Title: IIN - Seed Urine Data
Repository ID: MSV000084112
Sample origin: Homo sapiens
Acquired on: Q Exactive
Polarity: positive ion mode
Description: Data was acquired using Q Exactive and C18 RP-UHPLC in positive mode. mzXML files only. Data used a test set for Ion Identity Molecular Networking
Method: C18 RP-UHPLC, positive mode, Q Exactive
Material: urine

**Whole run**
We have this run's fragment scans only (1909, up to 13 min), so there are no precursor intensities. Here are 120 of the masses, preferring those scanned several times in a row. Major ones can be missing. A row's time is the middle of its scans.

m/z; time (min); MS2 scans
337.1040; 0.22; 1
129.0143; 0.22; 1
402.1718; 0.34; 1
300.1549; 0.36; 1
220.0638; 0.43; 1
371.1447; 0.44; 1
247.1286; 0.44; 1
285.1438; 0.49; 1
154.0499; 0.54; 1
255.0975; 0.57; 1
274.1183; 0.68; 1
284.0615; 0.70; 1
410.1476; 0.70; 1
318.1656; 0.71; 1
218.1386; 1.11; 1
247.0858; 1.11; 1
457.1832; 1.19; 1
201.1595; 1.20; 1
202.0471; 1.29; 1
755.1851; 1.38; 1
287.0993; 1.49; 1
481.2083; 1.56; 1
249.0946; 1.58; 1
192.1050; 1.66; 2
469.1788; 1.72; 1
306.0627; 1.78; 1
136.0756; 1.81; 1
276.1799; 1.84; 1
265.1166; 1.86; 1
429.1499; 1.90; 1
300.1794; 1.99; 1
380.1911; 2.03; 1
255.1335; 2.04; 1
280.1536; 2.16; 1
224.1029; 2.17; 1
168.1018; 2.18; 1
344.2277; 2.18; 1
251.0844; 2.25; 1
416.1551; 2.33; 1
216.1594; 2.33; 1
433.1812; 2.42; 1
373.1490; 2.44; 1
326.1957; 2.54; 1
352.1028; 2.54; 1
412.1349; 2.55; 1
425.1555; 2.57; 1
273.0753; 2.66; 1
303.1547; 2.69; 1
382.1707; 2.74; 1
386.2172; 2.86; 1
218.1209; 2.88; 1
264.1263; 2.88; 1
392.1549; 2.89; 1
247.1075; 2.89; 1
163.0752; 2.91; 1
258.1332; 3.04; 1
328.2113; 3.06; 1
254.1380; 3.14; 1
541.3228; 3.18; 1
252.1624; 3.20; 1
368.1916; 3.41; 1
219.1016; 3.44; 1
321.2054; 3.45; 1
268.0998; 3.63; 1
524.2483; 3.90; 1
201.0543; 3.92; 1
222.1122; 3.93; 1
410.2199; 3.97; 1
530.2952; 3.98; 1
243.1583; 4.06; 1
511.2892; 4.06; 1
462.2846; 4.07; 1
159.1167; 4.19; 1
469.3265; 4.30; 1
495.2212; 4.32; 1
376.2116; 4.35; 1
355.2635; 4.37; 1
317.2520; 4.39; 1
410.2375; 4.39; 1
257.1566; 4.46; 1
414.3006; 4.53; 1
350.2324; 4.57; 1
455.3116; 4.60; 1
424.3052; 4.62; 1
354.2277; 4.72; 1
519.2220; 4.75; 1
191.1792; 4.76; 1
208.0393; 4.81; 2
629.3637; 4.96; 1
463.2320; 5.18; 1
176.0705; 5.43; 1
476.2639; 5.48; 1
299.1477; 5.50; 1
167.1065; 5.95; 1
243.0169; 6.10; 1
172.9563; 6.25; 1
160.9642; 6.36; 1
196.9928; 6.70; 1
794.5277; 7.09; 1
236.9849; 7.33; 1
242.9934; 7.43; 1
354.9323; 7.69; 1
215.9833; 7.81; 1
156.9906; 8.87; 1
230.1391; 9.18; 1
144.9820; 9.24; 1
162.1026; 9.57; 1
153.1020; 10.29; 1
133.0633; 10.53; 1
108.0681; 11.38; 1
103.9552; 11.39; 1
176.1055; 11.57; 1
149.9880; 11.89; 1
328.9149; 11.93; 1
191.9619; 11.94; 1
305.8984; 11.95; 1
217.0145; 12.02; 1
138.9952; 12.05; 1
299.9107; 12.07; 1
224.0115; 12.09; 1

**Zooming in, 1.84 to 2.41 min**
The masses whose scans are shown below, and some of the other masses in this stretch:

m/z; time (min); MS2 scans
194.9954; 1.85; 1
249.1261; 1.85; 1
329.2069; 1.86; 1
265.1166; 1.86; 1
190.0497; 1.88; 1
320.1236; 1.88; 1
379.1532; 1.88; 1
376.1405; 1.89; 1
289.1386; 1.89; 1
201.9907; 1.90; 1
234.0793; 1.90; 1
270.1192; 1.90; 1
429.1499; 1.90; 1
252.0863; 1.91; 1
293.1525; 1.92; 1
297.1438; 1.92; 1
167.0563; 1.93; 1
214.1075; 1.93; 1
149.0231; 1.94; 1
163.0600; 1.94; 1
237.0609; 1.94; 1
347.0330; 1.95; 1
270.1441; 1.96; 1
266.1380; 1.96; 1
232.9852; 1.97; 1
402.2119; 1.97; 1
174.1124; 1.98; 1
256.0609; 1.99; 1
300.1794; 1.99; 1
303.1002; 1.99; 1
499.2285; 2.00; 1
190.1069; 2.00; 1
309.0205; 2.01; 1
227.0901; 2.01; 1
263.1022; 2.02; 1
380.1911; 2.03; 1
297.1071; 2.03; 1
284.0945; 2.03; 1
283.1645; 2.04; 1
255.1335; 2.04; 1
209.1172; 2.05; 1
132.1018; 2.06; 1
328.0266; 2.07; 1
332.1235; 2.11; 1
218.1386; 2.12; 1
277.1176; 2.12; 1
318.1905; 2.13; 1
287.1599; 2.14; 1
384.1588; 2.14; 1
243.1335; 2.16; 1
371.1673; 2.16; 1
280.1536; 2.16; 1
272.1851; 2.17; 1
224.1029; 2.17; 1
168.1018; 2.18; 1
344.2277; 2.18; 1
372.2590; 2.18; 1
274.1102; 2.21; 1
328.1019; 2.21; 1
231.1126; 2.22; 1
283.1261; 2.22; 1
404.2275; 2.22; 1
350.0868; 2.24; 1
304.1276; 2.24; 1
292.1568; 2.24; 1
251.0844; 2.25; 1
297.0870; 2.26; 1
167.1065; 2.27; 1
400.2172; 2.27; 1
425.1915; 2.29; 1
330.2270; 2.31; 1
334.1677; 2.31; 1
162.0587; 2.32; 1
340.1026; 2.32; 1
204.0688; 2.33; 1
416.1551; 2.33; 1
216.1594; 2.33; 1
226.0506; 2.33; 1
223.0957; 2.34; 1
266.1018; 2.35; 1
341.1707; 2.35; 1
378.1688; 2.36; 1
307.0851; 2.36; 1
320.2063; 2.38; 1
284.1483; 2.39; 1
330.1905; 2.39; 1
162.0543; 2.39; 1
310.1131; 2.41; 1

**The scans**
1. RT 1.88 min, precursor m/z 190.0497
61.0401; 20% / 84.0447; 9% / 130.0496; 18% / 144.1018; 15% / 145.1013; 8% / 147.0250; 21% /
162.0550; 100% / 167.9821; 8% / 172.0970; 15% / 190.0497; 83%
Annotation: C10H8NO3+; most likely C10H7NO3 as [M+H]+. No structure assigned. Estimated probability 0.83.
Peaks:
m/z 190.0497 C10H8NO3+ precursor
m/z 162.0550 C9H8NO2+ (CO lost)
Chance of each structure for C10H7NO3 [M+H]+:
Kynurenic acid, O=C(O)c1cc(=O)c2ccccc2[nH]1, p=34%
8-hydroxy-2-quinolinecarboxylic acid, O=C(O)c1ccc2cccc(O)c2n1, p=4%
not listed, p=62%

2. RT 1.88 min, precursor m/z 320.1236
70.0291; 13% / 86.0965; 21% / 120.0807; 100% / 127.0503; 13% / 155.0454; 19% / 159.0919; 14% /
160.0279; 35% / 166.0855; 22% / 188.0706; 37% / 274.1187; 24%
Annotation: C15H18N3O5+; most likely C15H17N3O5 as [M+H]+. No structure assigned. Estimated probability 0.87. Likely class: Carboxylic acids and derivatives.
Peaks:
m/z 274.1187 C14H16N3O3+ (CH2O2 lost)
m/z 188.0706 C11H10NO2+
m/z 166.0855 C9H12NO2+
m/z 159.0919 C10H11N2+
m/z 155.0454 C6H7N2O3+
m/z 127.0503 C5H7N2O2+
m/z 120.0807 C8H10N+
m/z 86.0965 C5H12N+
m/z 70.0291 C3H4NO+
Chance of each structure for C15H17N3O5 [M+H]+:
aspartyltryptophan, NC(CC(=O)O)C(=O)NC(Cc1c[nH]c2ccccc12)C(=O)O, p=19%
not listed, p=81%

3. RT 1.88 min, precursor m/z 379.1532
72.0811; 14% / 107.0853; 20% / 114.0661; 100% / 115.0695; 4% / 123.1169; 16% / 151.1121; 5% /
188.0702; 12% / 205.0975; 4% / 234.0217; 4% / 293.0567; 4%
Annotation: Low-mass fragments fit 123.1169 C9H15+, 114.0661 C4H8N3O+, 107.0853 C8H11+, 72.0811 C4H10N+. No formula scored well. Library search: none.

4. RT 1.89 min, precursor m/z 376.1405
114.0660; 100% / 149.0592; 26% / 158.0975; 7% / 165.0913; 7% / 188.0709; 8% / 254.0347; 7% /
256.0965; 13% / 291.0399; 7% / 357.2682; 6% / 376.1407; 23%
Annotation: Tentative composition C14H27NNaO7S+. Another ion of the same compound would help confirm this.

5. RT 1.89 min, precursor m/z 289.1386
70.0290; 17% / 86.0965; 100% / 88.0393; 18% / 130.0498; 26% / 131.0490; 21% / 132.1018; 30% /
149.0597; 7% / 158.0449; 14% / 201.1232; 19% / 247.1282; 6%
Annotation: C12H21N2O6+; most likely C12H20N2O6 as [M+H]+. No structure assigned. Estimated probability 0.98. Likely class: Carboxylic acids and derivatives.
Peaks:
m/z 247.1282 C10H19N2O5+ (C2H2O lost)
m/z 201.1232 C9H17N2O3+ (C3H4O3 lost)
m/z 158.0449 C6H8NO4+
m/z 149.0597 C9H9O2+
m/z 132.1018 C6H14NO2+
m/z 131.0490 C9H7O+
m/z 130.0498 C5H8NO3+
m/z 88.0393 C3H6NO2+
m/z 86.0965 C5H12N+
m/z 70.0290 C3H4NO+

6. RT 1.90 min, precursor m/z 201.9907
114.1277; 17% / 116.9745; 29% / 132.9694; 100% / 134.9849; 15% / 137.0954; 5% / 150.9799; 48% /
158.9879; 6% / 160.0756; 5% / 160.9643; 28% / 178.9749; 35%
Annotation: Reads as inorganic or metal-containing ion. Estimated probability 0.80.

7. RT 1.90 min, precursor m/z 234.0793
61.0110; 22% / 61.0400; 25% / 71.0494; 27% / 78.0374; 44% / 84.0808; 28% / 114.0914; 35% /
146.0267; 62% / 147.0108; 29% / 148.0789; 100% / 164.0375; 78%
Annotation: C9H16NO4S+; most likely C9H15NO4S as [M+H]+. No structure assigned. Estimated probability 0.94. Likely class: Fatty Acyls.
Peaks:
m/z 164.0375 C5H10NO3S+ (C4H6O lost)
m/z 148.0789 C6H14NOS+ (C3H2O3 lost)
m/z 147.0108 C5H7O3S+ (C4H9NO lost)
m/z 146.0267 C5H8NO2S+ (C4H8O2 lost)
m/z 114.0914 C6H12NO+
m/z 84.0808 C5H10N+
m/z 78.0374 C2H8NS+
m/z 71.0494 C4H7O+
m/z 61.0110 C2H5S+
Chance of each structure for C9H15NO4S [M+H]+:
CC(C)C(=O)NCCSC(=O)CC(=O)O, p=26%
CCCC(=O)NCCSC(=O)CC(=O)O (in silico), p=3%
not listed, p=71%

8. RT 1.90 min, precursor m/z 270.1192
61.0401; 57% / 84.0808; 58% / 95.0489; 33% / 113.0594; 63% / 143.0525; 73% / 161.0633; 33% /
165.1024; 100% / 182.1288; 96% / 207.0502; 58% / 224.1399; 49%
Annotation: No formula scored well. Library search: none.

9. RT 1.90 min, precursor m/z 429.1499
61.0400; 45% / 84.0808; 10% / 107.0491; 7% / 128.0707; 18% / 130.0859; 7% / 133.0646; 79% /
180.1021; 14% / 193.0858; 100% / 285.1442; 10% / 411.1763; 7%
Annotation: Formula candidates: C18H25N2O10+ 0.63. The first would be C18H24N2O10 as [M+H]+. If C18H25N2O10+: fragments: 285.1442 C13H21N2O5+, 193.0858 C11H13O3+, 180.1021 C10H14NO2+, 133.0646 C9H9O+, 130.0859 C6H12NO2+, 128.0707 C6H10NO2+, 107.0491 C7H7O+, 84.0808 C5H10N+. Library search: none.

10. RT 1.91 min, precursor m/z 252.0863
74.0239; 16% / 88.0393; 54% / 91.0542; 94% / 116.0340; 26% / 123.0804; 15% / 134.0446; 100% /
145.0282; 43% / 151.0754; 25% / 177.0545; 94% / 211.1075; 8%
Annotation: C12H14NO5+; most likely C12H13NO5 as [M+H]+. No structure assigned. A better scan would help confirm this. Estimated probability 0.92.
Peaks:
m/z 177.0545 C10H9O3+ (C2H5NO2 lost)
m/z 151.0754 C9H11O2+
m/z 145.0282 C9H5O2+
m/z 134.0446 C4H8NO4+
m/z 123.0804 C8H11O+
m/z 116.0340 C4H6NO3+
m/z 91.0542 C7H7+
m/z 88.0393 C3H6NO2+
m/z 74.0239 C2H4NO2+
Chance of each structure for C12H13NO5 [M+H]+:
Phenylacetylaspartic acid, O=C(O)CC(NC(=O)Cc1ccccc1)C(=O)O, p=18%
Prolipyrone C, CC(=CC(=O)NCC(=O)O)c1ccc(C)c(=O)o1, p=4%
N-feruloylglycine, COc1cc(C=CC(=O)NCC(=O)O)ccc1O, p=3%
not listed, p=75%

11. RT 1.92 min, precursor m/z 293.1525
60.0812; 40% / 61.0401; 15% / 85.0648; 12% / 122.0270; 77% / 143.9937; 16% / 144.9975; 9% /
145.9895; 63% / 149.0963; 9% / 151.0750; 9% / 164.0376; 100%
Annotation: Tentative composition C12H25N2O4S+. Estimated probability 0.54.
Peaks:
m/z 164.0376 C5H10NO3S+
m/z 151.0750 C9H11O2+
m/z 149.0963 C10H13O+
m/z 122.0270 C3H8NO2S+
m/z 85.0648 C5H9O+
m/z 60.0812 C3H10N+

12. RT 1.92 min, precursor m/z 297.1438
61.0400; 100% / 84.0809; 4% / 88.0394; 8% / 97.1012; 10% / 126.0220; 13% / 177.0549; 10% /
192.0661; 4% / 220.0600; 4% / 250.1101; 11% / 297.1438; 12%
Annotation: Formula candidates: C14H21N2O5+ 0.79. The first would be C14H20N2O5 as [M+H]+. If C14H21N2O5+: peaks explained: 220.0600 C11H10NO4+, 177.0549 C10H9O3+, 97.1012 C7H13+, 88.0394 C3H6NO2+, 84.0809 C5H10N+. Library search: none.

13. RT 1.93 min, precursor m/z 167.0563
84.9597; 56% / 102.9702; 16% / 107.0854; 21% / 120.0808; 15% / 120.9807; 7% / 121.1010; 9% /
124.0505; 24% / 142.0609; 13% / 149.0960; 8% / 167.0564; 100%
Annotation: C6H7N4O2+; most likely C6H6N4O2 as [M+H]+. No structure assigned.

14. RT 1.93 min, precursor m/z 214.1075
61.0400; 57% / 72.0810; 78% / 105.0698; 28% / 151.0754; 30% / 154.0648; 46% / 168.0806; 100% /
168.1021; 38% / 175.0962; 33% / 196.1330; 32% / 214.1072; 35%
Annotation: The ion is C10H16NO4+. Estimated probability 1.00.
Peaks:
m/z 214.1072 C10H16NO4+ precursor
m/z 175.0962 C8H15O4+ (C2HN lost)
m/z 168.1021 C9H14NO2+ (CH2O2 lost)
m/z 151.0754 C9H11O2+ (CH5NO2 lost)
m/z 105.0698 C8H9+
m/z 72.0810 C4H10N+

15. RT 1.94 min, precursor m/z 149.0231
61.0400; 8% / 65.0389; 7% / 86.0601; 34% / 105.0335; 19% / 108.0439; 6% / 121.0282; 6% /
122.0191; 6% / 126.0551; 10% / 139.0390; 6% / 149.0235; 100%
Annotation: Tentative composition C8H5O3+.

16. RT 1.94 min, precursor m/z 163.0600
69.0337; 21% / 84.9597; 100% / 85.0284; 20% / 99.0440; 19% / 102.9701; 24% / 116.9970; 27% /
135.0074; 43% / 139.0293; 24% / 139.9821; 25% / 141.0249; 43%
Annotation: The ion is C6H11O5+. Much of the strong signal is not assigned to this ion.

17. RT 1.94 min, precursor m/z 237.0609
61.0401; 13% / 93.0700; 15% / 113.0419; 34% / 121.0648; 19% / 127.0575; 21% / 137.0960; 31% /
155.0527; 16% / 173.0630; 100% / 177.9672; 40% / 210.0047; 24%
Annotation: No formula scored well. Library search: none.

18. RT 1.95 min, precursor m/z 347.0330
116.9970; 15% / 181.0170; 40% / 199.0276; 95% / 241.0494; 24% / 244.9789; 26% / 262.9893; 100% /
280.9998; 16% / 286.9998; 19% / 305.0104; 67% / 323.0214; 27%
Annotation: No formula scored well. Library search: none.

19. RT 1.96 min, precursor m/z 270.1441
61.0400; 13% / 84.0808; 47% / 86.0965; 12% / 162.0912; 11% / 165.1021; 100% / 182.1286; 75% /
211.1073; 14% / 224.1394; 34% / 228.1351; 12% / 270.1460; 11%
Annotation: Tentative composition C12H20N3O4+. Estimated probability 0.56.
Peaks:
m/z 270.1460 C12H20N3O4+ precursor
m/z 228.1351 C10H18N3O3+ (C2H2O lost)
m/z 224.1394 C11H18N3O2+ (CH2O2 lost)
m/z 211.1073 C10H15N2O3+ (C2H5NO lost)
m/z 182.1286 C9H16N3O+ (C3H4O3 lost)
m/z 165.1021 C9H13N2O+
m/z 162.0912 C10H12NO+
m/z 86.0965 C5H12N+
m/z 84.0808 C5H10N+

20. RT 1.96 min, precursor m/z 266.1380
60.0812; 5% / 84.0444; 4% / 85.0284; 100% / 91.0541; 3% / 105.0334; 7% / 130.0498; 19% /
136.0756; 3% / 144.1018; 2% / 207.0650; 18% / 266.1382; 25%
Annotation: [M]+ of C14H20NO4. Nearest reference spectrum Benzoyl-carnitine, c1(C(=O)OC(CC(=O)O)C[N+](C)(C)C)ccccc1; the fit is partial, so an isomer is as likely. Belongs to Benzenoids / Benzene and substituted derivatives.
Peaks:
m/z 266.1382 C14H20NO4+ precursor
m/z 207.0650 C11H11O4+ (C3H9N lost)
m/z 144.1018 C7H14NO2+
m/z 105.0334 C7H5O+
m/z 85.0284 C4H5O2+
m/z 60.0812 C3H10N+

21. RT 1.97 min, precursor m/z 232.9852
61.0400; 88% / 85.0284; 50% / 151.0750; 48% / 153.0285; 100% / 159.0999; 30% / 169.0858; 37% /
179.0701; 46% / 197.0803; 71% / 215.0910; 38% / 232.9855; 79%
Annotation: Neutral losses: SO3 to 153.0285. Low-mass fragments fit 85.0284 C4H5O2+. No formula scored well. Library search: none.

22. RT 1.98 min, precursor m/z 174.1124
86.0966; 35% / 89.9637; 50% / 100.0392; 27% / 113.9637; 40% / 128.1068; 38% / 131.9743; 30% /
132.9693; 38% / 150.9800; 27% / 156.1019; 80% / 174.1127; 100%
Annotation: C8H16NO3+; most likely C8H15NO3 as [M+H]+. No structure assigned. Estimated probability 0.92.
Peaks:
m/z 174.1127 C8H16NO3+ precursor
m/z 156.1019 C8H14NO2+ (H2O lost)
m/z 128.1068 C7H14NO+ (CH2O2 lost)
m/z 100.0392 C4H6NO2+ (C4H10O lost)
m/z 86.0966 C5H12N+ (C3H4O3 lost)
Chance of each structure for C8H15NO3 [M+H]+:
N-acetyl-l-leucine, CC(=O)NC(CC(C)C)C(=O)O, p=9%
N-Acetyl-allo-isoleucine, CCC(C)C(NC(C)=O)C(=O)O, p=4%
N-acetyl-d-norleucine, CCCCC(NC(C)=O)C(=O)O, p=4%
not listed, p=83%

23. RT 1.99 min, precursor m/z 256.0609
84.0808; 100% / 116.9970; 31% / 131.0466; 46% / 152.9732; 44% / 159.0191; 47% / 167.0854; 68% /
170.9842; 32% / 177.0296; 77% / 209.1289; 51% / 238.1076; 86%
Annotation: No formula scored well. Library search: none.

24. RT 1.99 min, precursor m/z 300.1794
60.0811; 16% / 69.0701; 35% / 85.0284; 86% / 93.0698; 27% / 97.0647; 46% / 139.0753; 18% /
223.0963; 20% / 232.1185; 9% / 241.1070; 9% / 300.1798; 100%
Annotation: Lipid: CAR 8:2;O (C15H25NO5, [M+H]+).
Peaks:
m/z 300.1798 C15H26NO5+ precursor
m/z 241.1070 C12H17O5+ (C3H9N lost)
m/z 232.1185 C10H18NO5+ (C5H8 lost)
m/z 223.0963 C12H15O4+
m/z 139.0753 C8H11O2+
m/z 97.0647 C6H9O+
m/z 93.0698 C7H9+
m/z 85.0284 C4H5O2+
m/z 69.0701 C5H9+
m/z 60.0811 C3H10N+

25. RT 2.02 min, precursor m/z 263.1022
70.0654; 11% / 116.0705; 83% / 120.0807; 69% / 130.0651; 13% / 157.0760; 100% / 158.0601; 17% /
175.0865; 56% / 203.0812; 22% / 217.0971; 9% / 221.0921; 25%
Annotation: The ion is C13H15N2O4+. Estimated probability 0.92.
Peaks:
m/z 221.0921 C11H13N2O3+ (C2H2O lost)
m/z 217.0971 C12H13N2O2+ (CH2O2 lost)
m/z 203.0812 C11H11N2O2+ (C2H4O2 lost)
m/z 175.0865 C10H11N2O+ (C3H4O3 lost)
m/z 158.0601 C10H8NO+
m/z 157.0760 C10H9N2+
m/z 130.0651 C9H8N+
m/z 120.0807 C8H10N+
m/z 116.0705 C5H10NO2+
m/z 70.0654 C4H8N+

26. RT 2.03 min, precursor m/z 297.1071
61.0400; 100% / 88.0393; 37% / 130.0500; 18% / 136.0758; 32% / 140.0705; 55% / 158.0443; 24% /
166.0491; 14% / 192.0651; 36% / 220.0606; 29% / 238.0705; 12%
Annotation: C13H17N2O6+; most likely C13H16N2O6 as [M+H]+. No structure assigned. Estimated probability 0.84. Likely class: Carboxylic acids and derivatives.
Peaks:
m/z 238.0705 C11H12NO5+ (C2H5NO lost)
m/z 220.0606 C11H10NO4+ (C2H7NO2 lost)
m/z 192.0651 C10H10NO3+
m/z 166.0491 C8H8NO3+
m/z 158.0443 C6H8NO4+
m/z 140.0705 C7H10NO2+
m/z 136.0758 C8H10NO+
m/z 130.0500 C5H8NO3+
m/z 88.0393 C3H6NO2+

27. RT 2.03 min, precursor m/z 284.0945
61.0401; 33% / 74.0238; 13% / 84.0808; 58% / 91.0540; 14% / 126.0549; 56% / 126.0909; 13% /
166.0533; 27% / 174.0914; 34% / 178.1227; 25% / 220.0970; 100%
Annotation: C13H18NO4S+; most likely C13H17NO4S as [M+H]+. No structure assigned. Estimated probability 0.91. Likely class: Carboxylic acids and derivatives.
Peaks:
m/z 220.0970 C12H14NO3+ (CH4OS lost)
m/z 178.1227 C11H16NO+
m/z 174.0914 C11H12NO+
m/z 166.0533 C5H12NO3S+
m/z 126.0909 C7H12NO+
m/z 126.0549 C6H8NO2+
m/z 91.0540 C7H7+
m/z 84.0808 C5H10N+
m/z 74.0238 C2H4NO2+
Chance of each structure for C13H17NO4S [M+H]+:
4-methylsulfinyl-2-[(2-phenylacetyl)amino]butanoic acid, CS(=O)CCC(NC(=O)Cc1ccccc1)C(=O)O (in silico), p=22%
not listed, p=78%

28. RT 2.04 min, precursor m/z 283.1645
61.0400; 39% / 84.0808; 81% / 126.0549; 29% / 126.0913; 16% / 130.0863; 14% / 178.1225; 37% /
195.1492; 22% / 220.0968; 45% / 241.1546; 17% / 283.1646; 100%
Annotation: C14H23N2O4+; most likely C14H22N2O4 as [M+H]+. No structure assigned. Estimated probability 0.81. Likely class: Carboxylic acids and derivatives.
Peaks:
m/z 283.1646 C14H23N2O4+ precursor
m/z 241.1546 C12H21N2O3+ (C2H2O lost)
m/z 220.0968 C12H14NO3+
m/z 195.1492 C11H19N2O+ (C3H4O3 lost)
m/z 178.1225 C11H16NO+
m/z 130.0863 C6H12NO2+
m/z 126.0913 C7H12NO+
m/z 126.0549 C6H8NO2+
m/z 84.0808 C5H10N+

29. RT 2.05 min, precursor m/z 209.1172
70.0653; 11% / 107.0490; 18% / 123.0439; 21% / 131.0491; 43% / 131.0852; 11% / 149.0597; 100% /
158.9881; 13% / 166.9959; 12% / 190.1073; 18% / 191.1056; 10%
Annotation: Neutral losses: H2O to 191.1056. Low-mass fragments fit 131.0852 C10H11+, 123.0439 C7H7O2+, 107.0490 C7H7O+, 70.0653 C4H8N+. No formula scored well. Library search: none.

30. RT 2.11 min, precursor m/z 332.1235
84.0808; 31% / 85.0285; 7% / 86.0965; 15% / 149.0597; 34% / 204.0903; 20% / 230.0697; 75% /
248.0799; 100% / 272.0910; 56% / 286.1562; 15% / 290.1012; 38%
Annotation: Low-mass fragments fit 86.0965 C5H12N+, 85.0285 C4H5O2+, 84.0808 C5H10N+. Possible markers: 86.0965 (leucine or isoleucine immonium), 84.0808 (lysine or pipecolate immonium). No formula scored well. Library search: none.

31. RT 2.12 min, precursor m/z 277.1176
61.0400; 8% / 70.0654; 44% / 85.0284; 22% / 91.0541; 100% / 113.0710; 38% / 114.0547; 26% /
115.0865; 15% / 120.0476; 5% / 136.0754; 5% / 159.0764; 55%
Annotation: The ion is C14H17N2O4+. Estimated probability 0.95. Likely class: Carboxylic acids and derivatives.
Peaks:
m/z 159.0764 C6H11N2O3+
m/z 136.0754 C8H10NO+
m/z 115.0865 C5H11N2O+
m/z 114.0547 C5H8NO2+
m/z 113.0710 C5H9N2O+
m/z 91.0541 C7H7+
m/z 85.0284 C4H5O2+
m/z 70.0654 C4H8N+

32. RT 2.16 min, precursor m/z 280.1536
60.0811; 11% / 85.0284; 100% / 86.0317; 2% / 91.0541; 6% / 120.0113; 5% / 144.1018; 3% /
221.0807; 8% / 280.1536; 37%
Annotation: [M]+ of Phenylacetyl-carnitine (C15H22NO4); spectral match. C[N+](C)(C)CC(CC(=O)O)OC(=O)Cc1ccccc1.
Peaks:
m/z 280.1536 C15H22NO4+ precursor
m/z 221.0807 C12H13O4+ (piece *CC(CC(=O)O)OC(=O)Cc1ccccc1)
m/z 144.1018 C7H14NO2+
m/z 91.0541 C7H7+ benzyl/tropylium
m/z 85.0284 C4H5O2+ acylcarnitine marker
m/z 60.0811 C3H10N+ protonated trimethylamine

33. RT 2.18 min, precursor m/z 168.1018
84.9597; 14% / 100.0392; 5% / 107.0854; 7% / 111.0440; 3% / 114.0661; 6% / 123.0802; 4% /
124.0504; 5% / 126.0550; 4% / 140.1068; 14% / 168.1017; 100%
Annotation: The ion is C9H14NO2+. Estimated probability 0.90.
Peaks:
m/z 168.1017 C9H14NO2+ precursor
m/z 140.1068 C8H14NO+ (CO lost)
m/z 126.0550 C6H8NO2+ (C3H6 lost)
m/z 123.0802 C8H11O+ (CH3NO lost)
m/z 111.0440 C6H7O2+ (C3H7N lost)
m/z 107.0854 C8H11+ (CH3NO2 lost)
m/z 100.0392 C4H6NO2+ (C5H8 lost)
Chance of each structure for C9H13NO2 [M+H]+:
Ethinamate, C#CC1(OC(N)=O)CCCCC1, p=34%
Azaspirodecanedione, O=C1CC2(CCCC2)CC(=O)N1, p=11%
not listed, p=55%

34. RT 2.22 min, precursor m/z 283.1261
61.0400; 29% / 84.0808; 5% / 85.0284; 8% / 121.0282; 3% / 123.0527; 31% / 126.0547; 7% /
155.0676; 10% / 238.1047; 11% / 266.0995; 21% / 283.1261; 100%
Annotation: C11H20N2NaO5+; most likely C11H20N2O5 as [M+Na]+. No structure assigned. Estimated probability 0.97. Likely class: Carboxylic acids and derivatives.
Peaks:
m/z 283.1261 C11H20N2NaO5+ precursor
m/z 266.0995 C11H17NNaO5+ (NH3 lost)
m/z 238.1047 C10H17NNaO4+ (CH3NO lost)
m/z 155.0676 C6H12NaO3+
m/z 126.0547 C6H8NO2+
m/z 123.0527 C4H8N2NaO+
m/z 121.0282 C7H5O2+
m/z 85.0284 C4H5O2+
m/z 84.0808 C5H10N+
Chance of each structure for C11H20N2O5 [M+Na]+:
NC(=O)CCC(NC(=O)CCCCCO)C(=O)O (in silico), p=9%
5-amino-2-[(2-butoxyacetyl)amino]-5-oxopentanoic acid, CCCCOCC(=O)NC(CCC(N)=O)C(=O)O, p=4%
not listed, p=87%

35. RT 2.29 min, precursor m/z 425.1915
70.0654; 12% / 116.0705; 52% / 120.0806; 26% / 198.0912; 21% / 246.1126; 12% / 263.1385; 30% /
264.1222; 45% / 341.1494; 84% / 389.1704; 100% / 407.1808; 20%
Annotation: C20H29N2O8+; most likely C20H28N2O8 as [M+H]+. No structure assigned. Estimated probability 0.95. Likely class: Carboxylic acids and derivatives.
Peaks:
m/z 407.1808 C20H27N2O7+ (H2O lost)
m/z 389.1704 C20H25N2O6+ (2 H2O lost)
m/z 341.1494 C19H21N2O4+
m/z 264.1222 C14H18NO4+
m/z 263.1385 C14H19N2O3+
m/z 246.1126 C14H16NO3+
m/z 198.0912 C13H12NO+
m/z 120.0806 C8H10N+
m/z 116.0705 C5H10NO2+
m/z 70.0654 C4H8N+
Chance of each structure for C20H28N2O8 [M+H]+:
O=C(CNC(Cc1ccccc1)C(=O)N1CCCC1C(=O)O)C(O)C(O)C(O)CO (in silico), p=13%
O=C(O)C1CCCN1C(=O)C(Cc1ccccc1)NCC1(O)OC(CO)C(O)C1O (in silico), p=4%
not listed, p=83%

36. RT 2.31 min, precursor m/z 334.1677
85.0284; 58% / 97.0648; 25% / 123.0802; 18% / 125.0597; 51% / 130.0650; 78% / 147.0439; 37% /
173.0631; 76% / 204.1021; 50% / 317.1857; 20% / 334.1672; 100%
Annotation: Low-mass fragments fit 130.0650 C9H8N+, 125.0597 C7H9O2+, 97.0648 C6H9O+, 85.0284 C4H5O2+. Possible markers: 130.0650 (indole methylene). Formula candidates: C15H28NO5S+ 0.31. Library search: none.

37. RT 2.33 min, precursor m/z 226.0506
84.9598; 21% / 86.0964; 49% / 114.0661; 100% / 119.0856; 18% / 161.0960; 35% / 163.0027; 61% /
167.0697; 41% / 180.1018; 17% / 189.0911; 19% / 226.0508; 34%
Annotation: The ion is C8H13NNaO3S+. Another ion of the same compound would help confirm this.

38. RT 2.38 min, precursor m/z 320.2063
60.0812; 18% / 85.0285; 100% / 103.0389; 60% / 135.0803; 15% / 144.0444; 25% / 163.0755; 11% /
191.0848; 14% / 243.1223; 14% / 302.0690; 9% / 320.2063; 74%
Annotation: acylcarnitine; CAR 8:0;O2; C15H29NO6; [M+H]+.
Peaks:
m/z 320.2063 C15H30NO6+ precursor
m/z 243.1223 C12H19O5+
m/z 163.0755 C10H11O2+
m/z 144.0444 C9H6NO+
m/z 135.0803 C9H11O+
m/z 103.0389 C4H7O3+
m/z 85.0285 C4H5O2+
m/z 60.0812 C3H10N+

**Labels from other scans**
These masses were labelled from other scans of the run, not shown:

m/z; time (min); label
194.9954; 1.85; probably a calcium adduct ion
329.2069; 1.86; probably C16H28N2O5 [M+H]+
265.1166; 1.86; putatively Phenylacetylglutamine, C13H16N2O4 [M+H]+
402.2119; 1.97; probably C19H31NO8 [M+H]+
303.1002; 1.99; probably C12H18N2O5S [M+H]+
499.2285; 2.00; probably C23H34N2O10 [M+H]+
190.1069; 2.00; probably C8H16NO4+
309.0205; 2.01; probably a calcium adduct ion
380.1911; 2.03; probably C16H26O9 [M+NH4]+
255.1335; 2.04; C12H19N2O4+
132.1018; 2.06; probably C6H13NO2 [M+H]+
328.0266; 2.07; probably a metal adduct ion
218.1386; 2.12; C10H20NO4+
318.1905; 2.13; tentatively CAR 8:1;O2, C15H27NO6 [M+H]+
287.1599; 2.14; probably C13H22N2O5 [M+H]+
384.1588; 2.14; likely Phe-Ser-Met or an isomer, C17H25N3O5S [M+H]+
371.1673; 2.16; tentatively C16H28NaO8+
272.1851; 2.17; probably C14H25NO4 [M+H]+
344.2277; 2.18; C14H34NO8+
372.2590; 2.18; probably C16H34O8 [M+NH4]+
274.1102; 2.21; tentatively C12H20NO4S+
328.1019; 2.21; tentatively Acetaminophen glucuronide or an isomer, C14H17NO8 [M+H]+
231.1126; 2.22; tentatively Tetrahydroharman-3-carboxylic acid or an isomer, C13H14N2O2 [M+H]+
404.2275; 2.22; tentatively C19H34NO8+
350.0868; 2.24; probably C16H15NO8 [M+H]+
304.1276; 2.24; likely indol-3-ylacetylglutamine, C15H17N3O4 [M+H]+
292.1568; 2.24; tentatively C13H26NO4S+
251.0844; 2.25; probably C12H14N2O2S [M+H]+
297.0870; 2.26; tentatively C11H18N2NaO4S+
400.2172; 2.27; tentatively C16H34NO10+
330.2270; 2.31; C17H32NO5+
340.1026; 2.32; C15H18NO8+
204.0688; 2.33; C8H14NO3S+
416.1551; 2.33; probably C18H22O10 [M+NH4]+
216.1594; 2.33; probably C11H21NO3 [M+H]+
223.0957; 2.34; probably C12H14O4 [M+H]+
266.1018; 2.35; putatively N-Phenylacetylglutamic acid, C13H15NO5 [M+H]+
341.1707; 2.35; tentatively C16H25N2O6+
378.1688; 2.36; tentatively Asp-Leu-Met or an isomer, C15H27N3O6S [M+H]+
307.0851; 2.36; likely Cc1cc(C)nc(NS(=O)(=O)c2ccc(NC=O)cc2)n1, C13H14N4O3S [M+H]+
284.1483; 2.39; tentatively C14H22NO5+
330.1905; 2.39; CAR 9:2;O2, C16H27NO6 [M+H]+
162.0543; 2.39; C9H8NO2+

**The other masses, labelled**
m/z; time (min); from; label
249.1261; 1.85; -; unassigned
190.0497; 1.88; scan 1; probably C10H7NO3 [M+H]+
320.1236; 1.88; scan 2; probably C15H17N3O5 [M+H]+
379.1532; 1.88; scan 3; unassigned
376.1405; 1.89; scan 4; tentatively C14H27NNaO7S+
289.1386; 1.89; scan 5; probably C12H20N2O6 [M+H]+
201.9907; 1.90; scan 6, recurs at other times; probably an inorganic or metal-containing ion (perhaps background, or a peak's tail)
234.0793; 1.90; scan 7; probably C9H15NO4S [M+H]+
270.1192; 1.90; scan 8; unassigned
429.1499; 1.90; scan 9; unassigned
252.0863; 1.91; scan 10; probably C12H13NO5 [M+H]+
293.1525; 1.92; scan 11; tentatively C12H25N2O4S+
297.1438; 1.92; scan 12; unassigned
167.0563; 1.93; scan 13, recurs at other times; probably C6H6N4O2 [M+H]+ (perhaps background, or a peak's tail)
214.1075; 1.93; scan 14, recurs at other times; C10H16NO4+ (perhaps background, or a peak's tail)
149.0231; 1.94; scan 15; tentatively C8H5O3+
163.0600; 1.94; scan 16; probably C6H11O5+ (the spectrum may be mixed)
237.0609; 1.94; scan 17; unassigned
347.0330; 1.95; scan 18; unassigned
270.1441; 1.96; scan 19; tentatively C12H20N3O4+
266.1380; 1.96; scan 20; tentatively Benzoyl-carnitine or an isomer, C14H20NO4 [M]+
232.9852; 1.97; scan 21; unassigned
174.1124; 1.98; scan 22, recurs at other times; probably C8H15NO3 [M+H]+ (perhaps background, or a peak's tail)
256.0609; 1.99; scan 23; unassigned
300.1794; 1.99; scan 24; CAR 8:2;O, C15H25NO5 [M+H]+
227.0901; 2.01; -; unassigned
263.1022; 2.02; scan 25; C13H15N2O4+
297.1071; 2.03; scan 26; probably C13H16N2O6 [M+H]+
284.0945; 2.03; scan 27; probably C13H17NO4S [M+H]+
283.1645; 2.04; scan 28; probably C14H22N2O4 [M+H]+
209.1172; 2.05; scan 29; unassigned
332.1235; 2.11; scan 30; unassigned
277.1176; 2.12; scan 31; C14H17N2O4+
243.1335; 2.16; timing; probably [M+H-H2O]+ of the molecule that gives 283.1261 (C11H20N2O5)
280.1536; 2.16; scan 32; putatively Phenylacetyl-carnitine, C15H22NO4 [M]+
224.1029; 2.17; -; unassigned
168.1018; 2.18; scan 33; C9H14NO2+
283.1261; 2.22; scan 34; probably C11H20N2O5 [M+Na]+
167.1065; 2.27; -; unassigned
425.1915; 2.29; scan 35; probably C20H28N2O8 [M+H]+
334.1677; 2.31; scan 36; unassigned
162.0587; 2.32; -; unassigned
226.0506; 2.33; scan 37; probably C8H13NNaO3S+
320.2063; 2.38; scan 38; CAR 8:0;O2, C15H29NO6 [M+H]+
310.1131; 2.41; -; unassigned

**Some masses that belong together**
- At 2.22 min, 2 masses probably come from one molecule, C11H20N2O5: 283.1261 [M+Na]+ and 243.1335 [M+H-H2O]+.